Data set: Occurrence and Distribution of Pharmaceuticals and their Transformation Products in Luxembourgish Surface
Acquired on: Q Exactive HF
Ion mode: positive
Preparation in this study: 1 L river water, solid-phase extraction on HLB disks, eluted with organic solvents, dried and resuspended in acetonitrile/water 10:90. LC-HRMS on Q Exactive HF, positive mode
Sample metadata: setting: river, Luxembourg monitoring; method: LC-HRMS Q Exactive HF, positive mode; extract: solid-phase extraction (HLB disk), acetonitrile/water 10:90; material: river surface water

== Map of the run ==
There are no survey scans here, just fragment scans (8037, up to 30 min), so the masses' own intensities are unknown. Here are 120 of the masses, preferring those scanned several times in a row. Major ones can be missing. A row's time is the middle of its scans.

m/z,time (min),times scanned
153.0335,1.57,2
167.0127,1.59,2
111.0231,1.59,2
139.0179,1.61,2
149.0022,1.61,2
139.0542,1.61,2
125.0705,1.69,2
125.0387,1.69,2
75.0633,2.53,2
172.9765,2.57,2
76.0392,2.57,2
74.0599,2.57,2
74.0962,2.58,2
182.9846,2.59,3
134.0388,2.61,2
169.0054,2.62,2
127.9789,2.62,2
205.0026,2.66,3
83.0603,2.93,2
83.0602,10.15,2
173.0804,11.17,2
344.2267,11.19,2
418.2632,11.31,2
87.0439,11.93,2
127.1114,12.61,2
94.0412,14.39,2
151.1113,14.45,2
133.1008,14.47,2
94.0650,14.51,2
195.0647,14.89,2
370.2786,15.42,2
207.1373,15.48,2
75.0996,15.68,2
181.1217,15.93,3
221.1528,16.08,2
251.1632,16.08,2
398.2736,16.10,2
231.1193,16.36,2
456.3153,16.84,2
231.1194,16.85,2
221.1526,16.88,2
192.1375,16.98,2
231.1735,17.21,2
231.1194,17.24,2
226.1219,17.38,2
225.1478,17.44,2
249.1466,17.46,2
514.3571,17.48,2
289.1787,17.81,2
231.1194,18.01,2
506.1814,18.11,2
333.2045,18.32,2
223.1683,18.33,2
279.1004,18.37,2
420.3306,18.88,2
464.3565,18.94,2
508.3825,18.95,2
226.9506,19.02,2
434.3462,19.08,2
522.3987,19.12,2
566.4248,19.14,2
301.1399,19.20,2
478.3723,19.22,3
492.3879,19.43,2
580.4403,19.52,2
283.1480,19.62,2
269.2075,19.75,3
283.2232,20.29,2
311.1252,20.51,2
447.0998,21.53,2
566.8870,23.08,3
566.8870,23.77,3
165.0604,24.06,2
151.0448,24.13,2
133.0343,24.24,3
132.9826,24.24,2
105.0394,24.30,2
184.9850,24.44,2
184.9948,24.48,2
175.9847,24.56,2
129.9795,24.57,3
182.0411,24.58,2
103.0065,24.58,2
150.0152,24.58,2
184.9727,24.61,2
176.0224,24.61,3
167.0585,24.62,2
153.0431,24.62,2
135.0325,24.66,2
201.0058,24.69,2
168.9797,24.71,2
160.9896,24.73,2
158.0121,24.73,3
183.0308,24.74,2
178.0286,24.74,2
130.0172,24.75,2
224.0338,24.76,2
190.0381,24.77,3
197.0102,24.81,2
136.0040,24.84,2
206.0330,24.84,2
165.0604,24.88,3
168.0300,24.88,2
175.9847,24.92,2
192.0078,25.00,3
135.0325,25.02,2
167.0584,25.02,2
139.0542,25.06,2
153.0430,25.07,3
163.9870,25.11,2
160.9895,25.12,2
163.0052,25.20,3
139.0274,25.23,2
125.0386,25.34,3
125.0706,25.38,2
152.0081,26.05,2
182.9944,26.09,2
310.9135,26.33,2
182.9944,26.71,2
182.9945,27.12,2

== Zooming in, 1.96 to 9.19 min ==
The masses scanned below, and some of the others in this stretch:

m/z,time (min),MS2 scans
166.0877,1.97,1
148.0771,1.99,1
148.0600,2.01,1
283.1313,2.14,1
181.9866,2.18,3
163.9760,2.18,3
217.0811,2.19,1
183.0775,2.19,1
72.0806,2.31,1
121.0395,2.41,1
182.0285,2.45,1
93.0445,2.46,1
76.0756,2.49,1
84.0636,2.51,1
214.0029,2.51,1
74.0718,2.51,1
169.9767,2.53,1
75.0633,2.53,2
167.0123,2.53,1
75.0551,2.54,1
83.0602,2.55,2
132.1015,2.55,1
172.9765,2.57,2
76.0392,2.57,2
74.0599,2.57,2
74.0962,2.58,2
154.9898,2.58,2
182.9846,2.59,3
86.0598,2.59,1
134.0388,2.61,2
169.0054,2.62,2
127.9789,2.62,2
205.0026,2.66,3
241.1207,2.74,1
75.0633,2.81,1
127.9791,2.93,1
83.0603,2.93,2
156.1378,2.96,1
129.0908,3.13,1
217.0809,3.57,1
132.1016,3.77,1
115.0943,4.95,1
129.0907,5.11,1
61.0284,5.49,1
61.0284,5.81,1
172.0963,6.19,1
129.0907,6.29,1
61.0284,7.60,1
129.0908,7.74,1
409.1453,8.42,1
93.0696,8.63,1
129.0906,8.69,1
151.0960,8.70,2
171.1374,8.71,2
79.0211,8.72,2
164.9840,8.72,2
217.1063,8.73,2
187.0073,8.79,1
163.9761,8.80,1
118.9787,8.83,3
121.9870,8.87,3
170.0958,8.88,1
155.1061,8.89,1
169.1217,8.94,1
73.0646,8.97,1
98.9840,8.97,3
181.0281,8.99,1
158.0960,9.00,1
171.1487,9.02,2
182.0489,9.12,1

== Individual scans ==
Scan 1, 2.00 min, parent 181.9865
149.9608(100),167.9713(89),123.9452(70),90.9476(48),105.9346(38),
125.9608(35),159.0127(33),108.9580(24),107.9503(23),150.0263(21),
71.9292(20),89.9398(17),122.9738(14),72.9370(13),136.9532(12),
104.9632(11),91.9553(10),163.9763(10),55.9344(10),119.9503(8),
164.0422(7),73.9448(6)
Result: Reads as inorganic or metal-containing ion.

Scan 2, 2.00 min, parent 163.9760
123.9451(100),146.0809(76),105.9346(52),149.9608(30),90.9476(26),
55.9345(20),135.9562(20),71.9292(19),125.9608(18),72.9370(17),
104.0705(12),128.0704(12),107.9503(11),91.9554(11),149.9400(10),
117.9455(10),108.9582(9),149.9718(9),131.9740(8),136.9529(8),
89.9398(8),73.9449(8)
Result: Reads as inorganic or metal-containing ion.

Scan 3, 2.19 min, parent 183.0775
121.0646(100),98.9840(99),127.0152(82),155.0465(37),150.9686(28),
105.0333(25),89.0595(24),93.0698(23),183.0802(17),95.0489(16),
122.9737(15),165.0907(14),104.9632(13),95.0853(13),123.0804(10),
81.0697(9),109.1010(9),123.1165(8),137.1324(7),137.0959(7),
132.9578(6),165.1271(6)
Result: Composition C6H16O4P+; not identified further.

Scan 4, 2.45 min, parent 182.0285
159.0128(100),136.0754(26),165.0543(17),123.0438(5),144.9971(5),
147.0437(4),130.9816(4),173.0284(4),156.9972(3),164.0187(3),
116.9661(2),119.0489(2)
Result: Small ions: 123.0438 C7H7O2+. No formula scored well. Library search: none.

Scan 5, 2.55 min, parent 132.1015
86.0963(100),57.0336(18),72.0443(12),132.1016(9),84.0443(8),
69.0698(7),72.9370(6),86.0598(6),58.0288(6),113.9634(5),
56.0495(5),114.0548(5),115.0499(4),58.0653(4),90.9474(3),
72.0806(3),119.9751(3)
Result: Likely Leucine, CC(C)CC(N)C(=O)O or a close isomer (C6H13NO2, [M+H]+). Class: Carboxylic acids and derivatives.
Structure candidates for C6H13NO2 [M+H]+, most likely first:
Leucine, CC(C)CC(N)C(=O)O: 40%
other: 60%
Peak formulas, by exact mass:
m/z 132.1016 C6H14NO2+ precursor
m/z 86.0963 C5H12N+
m/z 86.0598 C4H8NO+
m/z 84.0443 C4H6NO+
m/z 72.0443 C3H6NO+
m/z 69.0698 C5H9+
m/z 58.0288 C2H4NO+
m/z 57.0336 C3H5O+
m/z 56.0495 C3H6N+

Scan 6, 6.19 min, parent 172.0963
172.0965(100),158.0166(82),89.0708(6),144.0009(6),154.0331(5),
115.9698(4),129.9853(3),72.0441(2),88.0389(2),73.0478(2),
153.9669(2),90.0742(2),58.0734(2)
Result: Composition C8H14NO3+; not identified further. May be an in-source fragment.

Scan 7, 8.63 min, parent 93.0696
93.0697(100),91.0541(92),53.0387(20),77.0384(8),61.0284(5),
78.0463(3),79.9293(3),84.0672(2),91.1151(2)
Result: Composition C7H9+; not identified further.

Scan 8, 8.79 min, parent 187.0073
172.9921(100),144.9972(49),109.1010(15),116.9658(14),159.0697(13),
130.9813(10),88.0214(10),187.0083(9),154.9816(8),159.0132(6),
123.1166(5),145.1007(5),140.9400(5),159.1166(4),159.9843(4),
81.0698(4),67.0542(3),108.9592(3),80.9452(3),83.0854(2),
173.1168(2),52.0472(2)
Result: Losses from the precursor: C2H2O to 144.9972. No formula scored well. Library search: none.

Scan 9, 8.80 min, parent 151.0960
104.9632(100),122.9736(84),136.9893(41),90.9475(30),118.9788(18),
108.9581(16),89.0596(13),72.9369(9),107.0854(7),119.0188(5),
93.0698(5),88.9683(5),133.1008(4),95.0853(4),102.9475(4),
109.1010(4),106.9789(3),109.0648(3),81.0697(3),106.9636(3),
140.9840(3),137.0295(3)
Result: Likely formula C6H14O4 ([M+H]+, ion C6H15O4+). Much of the strong signal is not assigned to this ion.

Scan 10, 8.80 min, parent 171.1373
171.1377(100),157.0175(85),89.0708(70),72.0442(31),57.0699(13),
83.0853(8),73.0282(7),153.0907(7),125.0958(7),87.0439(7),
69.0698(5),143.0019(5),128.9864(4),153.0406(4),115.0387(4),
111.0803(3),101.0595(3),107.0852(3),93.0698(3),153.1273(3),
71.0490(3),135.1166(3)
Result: Likely formula C10H18O2 ([M+H]+, ion C10H19O2+).

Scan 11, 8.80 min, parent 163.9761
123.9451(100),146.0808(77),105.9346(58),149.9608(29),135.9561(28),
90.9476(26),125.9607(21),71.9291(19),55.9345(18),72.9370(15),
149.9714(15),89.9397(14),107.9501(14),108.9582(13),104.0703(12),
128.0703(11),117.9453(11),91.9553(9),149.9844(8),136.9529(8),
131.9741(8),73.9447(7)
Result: Reads as inorganic or metal-containing ion.

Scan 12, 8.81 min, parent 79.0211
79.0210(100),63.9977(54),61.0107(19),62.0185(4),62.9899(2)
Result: [M+H]+ of C2H6OS: Dimethyl sulfoxide, C[S+](C)[O-].
Structure candidates for C2H6OS [M+H]+, most likely first:
Dimethyl sulfoxide, C[S+](C)[O-]: 90%
other: 10%
Peak formulas, by exact mass:
m/z 79.0210 C2H7OS+ precursor
m/z 61.0107 C2H5S+

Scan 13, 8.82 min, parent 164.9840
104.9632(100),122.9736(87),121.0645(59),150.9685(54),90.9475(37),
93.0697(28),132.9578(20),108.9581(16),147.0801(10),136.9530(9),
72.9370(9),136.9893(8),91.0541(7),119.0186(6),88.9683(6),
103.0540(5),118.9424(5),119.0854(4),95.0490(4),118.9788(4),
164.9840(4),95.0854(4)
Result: Reads as iron adduct ion (FeC3H9O4+).

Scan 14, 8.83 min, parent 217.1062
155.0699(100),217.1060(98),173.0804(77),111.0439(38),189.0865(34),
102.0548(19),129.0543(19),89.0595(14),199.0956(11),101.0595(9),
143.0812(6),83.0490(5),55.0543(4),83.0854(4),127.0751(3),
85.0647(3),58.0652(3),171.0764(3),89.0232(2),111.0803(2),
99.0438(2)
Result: [M+H]+ of C10H16O5; a weak lead is Lactone G (AA-DEG), O=C1CCCCC(=O)OCCOCCO1 or something close to it.
Structure candidates for C10H16O5 [M+H]+, most likely first:
Lactone G (AA-DEG), O=C1CCCCC(=O)OCCOCCO1: 46%
other: 54%
Peak formulas, by exact mass:
m/z 217.1060 C10H17O5+ precursor
m/z 199.0956 C10H15O4+
m/z 173.0804 C8H13O4+
m/z 155.0699 C8H11O3+
m/z 129.0543 C6H9O3+
m/z 111.0439 C6H7O2+
m/z 101.0595 C5H9O2+
m/z 89.0595 C4H9O2+
m/z 83.0490 C5H7O+

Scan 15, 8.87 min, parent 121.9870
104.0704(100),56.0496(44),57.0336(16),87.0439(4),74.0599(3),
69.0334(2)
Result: No formula scored well. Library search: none.

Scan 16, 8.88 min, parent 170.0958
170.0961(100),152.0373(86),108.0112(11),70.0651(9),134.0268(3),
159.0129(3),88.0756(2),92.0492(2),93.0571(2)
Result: Reads as calcium adduct ion (CaC6H16N3+).

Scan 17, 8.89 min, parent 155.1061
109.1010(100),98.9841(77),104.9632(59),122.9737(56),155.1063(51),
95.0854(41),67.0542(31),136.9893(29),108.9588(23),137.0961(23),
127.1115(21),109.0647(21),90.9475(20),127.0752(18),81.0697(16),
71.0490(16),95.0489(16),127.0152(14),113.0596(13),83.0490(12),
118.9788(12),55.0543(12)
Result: Likely formula C9H14O2 ([M+H]+, ion C9H15O2+).
Peak formulas, by exact mass:
m/z 155.1063 C9H15O2+ precursor
m/z 137.0961 C9H13O+
m/z 127.1115 C8H15O+
m/z 127.0752 C7H11O2+
m/z 113.0596 C6H9O2+
m/z 109.1010 C8H13+
m/z 109.0647 C7H9O+
m/z 95.0854 C7H11+
m/z 95.0489 C6H7O+
m/z 83.0490 C5H7O+
m/z 81.0697 C6H9+
m/z 71.0490 C4H7O+
m/z 67.0542 C5H7+
m/z 55.0543 C4H7+

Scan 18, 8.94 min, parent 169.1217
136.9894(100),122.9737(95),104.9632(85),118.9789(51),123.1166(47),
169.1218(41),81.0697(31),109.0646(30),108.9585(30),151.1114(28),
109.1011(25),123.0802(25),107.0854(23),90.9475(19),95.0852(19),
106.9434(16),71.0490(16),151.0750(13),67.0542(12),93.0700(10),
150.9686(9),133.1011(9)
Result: Likely formula C10H16O2 ([M+H]+, ion C10H17O2+). Much of the strong signal is not assigned to this ion.

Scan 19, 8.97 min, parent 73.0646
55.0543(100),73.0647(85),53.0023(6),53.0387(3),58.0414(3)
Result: Likely formula C4H8O ([M+H]+, ion C4H9O+). Class: Organooxygen compounds.
Structure candidates for C4H8O [M+H]+, most likely first:
Butanone, CCC(C)=O: 47%
2-methylpropanal, CC(C)C=O: 11%
other: 42%
Peak formulas, by exact mass:
m/z 73.0647 C4H9O+ precursor
m/z 55.0543 C4H7+

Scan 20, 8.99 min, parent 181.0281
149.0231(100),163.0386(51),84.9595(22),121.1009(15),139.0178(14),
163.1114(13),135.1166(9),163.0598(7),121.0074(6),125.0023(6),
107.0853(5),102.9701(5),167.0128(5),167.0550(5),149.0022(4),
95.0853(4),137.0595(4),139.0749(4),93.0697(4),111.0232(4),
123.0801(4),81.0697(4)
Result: Losses from the precursor: C2H2O to 139.0178. No formula scored well. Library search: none.

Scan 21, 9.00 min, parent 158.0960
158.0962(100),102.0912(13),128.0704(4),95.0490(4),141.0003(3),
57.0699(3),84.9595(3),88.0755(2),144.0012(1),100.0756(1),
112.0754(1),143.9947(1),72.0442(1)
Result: Small ions: 57.0699 C4H9+. No formula scored well. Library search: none.

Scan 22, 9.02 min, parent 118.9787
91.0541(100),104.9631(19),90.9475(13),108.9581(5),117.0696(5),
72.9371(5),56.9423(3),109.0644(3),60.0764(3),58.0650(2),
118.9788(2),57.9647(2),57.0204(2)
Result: Losses from the precursor: C2H4 to 90.9475. No formula scored well. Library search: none.

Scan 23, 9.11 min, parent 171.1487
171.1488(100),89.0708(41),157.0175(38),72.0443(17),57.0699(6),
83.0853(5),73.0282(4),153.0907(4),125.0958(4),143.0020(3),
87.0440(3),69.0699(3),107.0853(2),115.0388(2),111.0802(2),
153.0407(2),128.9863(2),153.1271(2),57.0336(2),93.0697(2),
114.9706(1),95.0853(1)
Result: [M+H]+ of C9H18N2O; a weak lead is 3-Cyclohexyl-1,1-dimethylurea, CN(C)C(=O)NC1CCCCC1 or something close to it.
Structure candidates for C9H18N2O [M+H]+, most likely first:
3-Cyclohexyl-1,1-dimethylurea, CN(C)C(=O)NC1CCCCC1: 29%
other: 71%
Peak formulas, by exact mass:
m/z 171.1488 C9H19N2O+ precursor
m/z 125.0958 C8H13O+
m/z 111.0802 C7H11O+
m/z 107.0853 C8H11+
m/z 89.0708 C3H9N2O+
m/z 83.0853 C6H11+
m/z 72.0443 C3H6NO+
m/z 69.0699 C5H9+
m/z 57.0699 C4H9+

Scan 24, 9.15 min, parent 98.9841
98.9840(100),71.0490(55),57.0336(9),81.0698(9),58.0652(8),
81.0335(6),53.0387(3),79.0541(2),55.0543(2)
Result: No formula scored well. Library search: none.

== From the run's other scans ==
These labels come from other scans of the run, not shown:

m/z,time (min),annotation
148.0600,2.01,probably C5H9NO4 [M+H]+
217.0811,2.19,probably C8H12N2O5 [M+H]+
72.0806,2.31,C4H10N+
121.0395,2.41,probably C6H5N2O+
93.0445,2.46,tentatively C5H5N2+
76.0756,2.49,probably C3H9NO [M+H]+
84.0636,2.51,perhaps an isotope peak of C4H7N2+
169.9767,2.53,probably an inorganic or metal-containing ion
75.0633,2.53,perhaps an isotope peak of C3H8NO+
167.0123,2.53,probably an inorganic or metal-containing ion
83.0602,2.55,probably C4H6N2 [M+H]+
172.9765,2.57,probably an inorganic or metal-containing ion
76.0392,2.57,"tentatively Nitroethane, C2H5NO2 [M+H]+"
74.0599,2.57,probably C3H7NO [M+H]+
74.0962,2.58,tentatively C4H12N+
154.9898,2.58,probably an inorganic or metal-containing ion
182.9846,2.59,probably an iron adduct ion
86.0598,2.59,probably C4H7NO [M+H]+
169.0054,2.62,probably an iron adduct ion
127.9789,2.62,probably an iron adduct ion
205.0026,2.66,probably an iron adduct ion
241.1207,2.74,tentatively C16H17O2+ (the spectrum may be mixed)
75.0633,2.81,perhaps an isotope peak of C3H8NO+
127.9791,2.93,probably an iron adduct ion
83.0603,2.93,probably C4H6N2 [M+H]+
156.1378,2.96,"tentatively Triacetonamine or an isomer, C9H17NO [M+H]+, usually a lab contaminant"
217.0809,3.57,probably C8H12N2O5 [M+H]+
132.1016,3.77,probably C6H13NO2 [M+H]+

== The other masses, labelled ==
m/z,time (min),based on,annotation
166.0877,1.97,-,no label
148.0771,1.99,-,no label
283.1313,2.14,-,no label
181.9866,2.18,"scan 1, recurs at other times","probably an inorganic or metal-containing ion (perhaps background, or a peak's tail)"
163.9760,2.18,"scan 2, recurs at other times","probably an inorganic or metal-containing ion (perhaps background, or a peak's tail)"
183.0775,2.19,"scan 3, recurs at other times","probably C6H16O4P+ (perhaps background, or a peak's tail)"
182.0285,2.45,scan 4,no label
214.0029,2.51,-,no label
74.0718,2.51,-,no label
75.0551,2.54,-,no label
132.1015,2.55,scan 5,"likely Leucine or an isomer, C6H13NO2 [M+H]+"
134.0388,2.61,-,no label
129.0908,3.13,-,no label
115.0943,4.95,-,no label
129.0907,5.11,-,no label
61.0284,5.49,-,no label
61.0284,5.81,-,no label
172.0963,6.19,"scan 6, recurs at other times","probably C8H14NO3+ (perhaps background, or a peak's tail)"
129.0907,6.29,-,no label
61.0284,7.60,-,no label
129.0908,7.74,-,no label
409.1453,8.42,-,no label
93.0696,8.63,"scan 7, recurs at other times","probably C7H9+ (perhaps background, or a peak's tail)"
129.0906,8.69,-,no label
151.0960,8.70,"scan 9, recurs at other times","probably C6H14O4 [M+H]+ (the spectrum may be mixed) (perhaps background, or a peak's tail)"
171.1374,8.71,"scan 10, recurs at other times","probably C10H18O2 [M+H]+ (perhaps background, or a peak's tail)"
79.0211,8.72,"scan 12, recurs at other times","Dimethyl sulfoxide, C2H6OS [M+H]+, usually a lab contaminant (perhaps background, or a peak's tail)"
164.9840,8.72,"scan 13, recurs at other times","probably an iron adduct ion (perhaps background, or a peak's tail)"
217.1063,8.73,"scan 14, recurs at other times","tentatively Lactone G (AA-DEG) or an isomer, C10H16O5 [M+H]+, usually a lab contaminant (perhaps background, or a peak's tail)"
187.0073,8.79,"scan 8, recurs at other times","no label (perhaps background, or a peak's tail)"
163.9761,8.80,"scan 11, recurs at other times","probably an inorganic or metal-containing ion (perhaps background, or a peak's tail)"
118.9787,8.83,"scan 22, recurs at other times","no label (perhaps background, or a peak's tail)"
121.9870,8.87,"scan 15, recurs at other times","no label (perhaps background, or a peak's tail)"
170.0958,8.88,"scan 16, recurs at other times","probably a calcium adduct ion (perhaps background, or a peak's tail)"
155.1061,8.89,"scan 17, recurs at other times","probably C9H14O2 [M+H]+ (perhaps background, or a peak's tail)"
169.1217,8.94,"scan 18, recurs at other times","probably C10H16O2 [M+H]+ (the spectrum may be mixed) (perhaps background, or a peak's tail)"
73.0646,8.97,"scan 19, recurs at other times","probably C4H8O [M+H]+ (perhaps background, or a peak's tail)"
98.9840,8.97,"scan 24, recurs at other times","no label (perhaps background, or a peak's tail)"
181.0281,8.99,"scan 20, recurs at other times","no label (perhaps background, or a peak's tail)"
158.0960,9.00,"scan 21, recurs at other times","no label (perhaps background, or a peak's tail)"
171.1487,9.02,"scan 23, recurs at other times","tentatively 3-Cyclohexyl-1,1-dimethylurea or an isomer, C9H18N2O [M+H]+ (perhaps background, or a peak's tail)"
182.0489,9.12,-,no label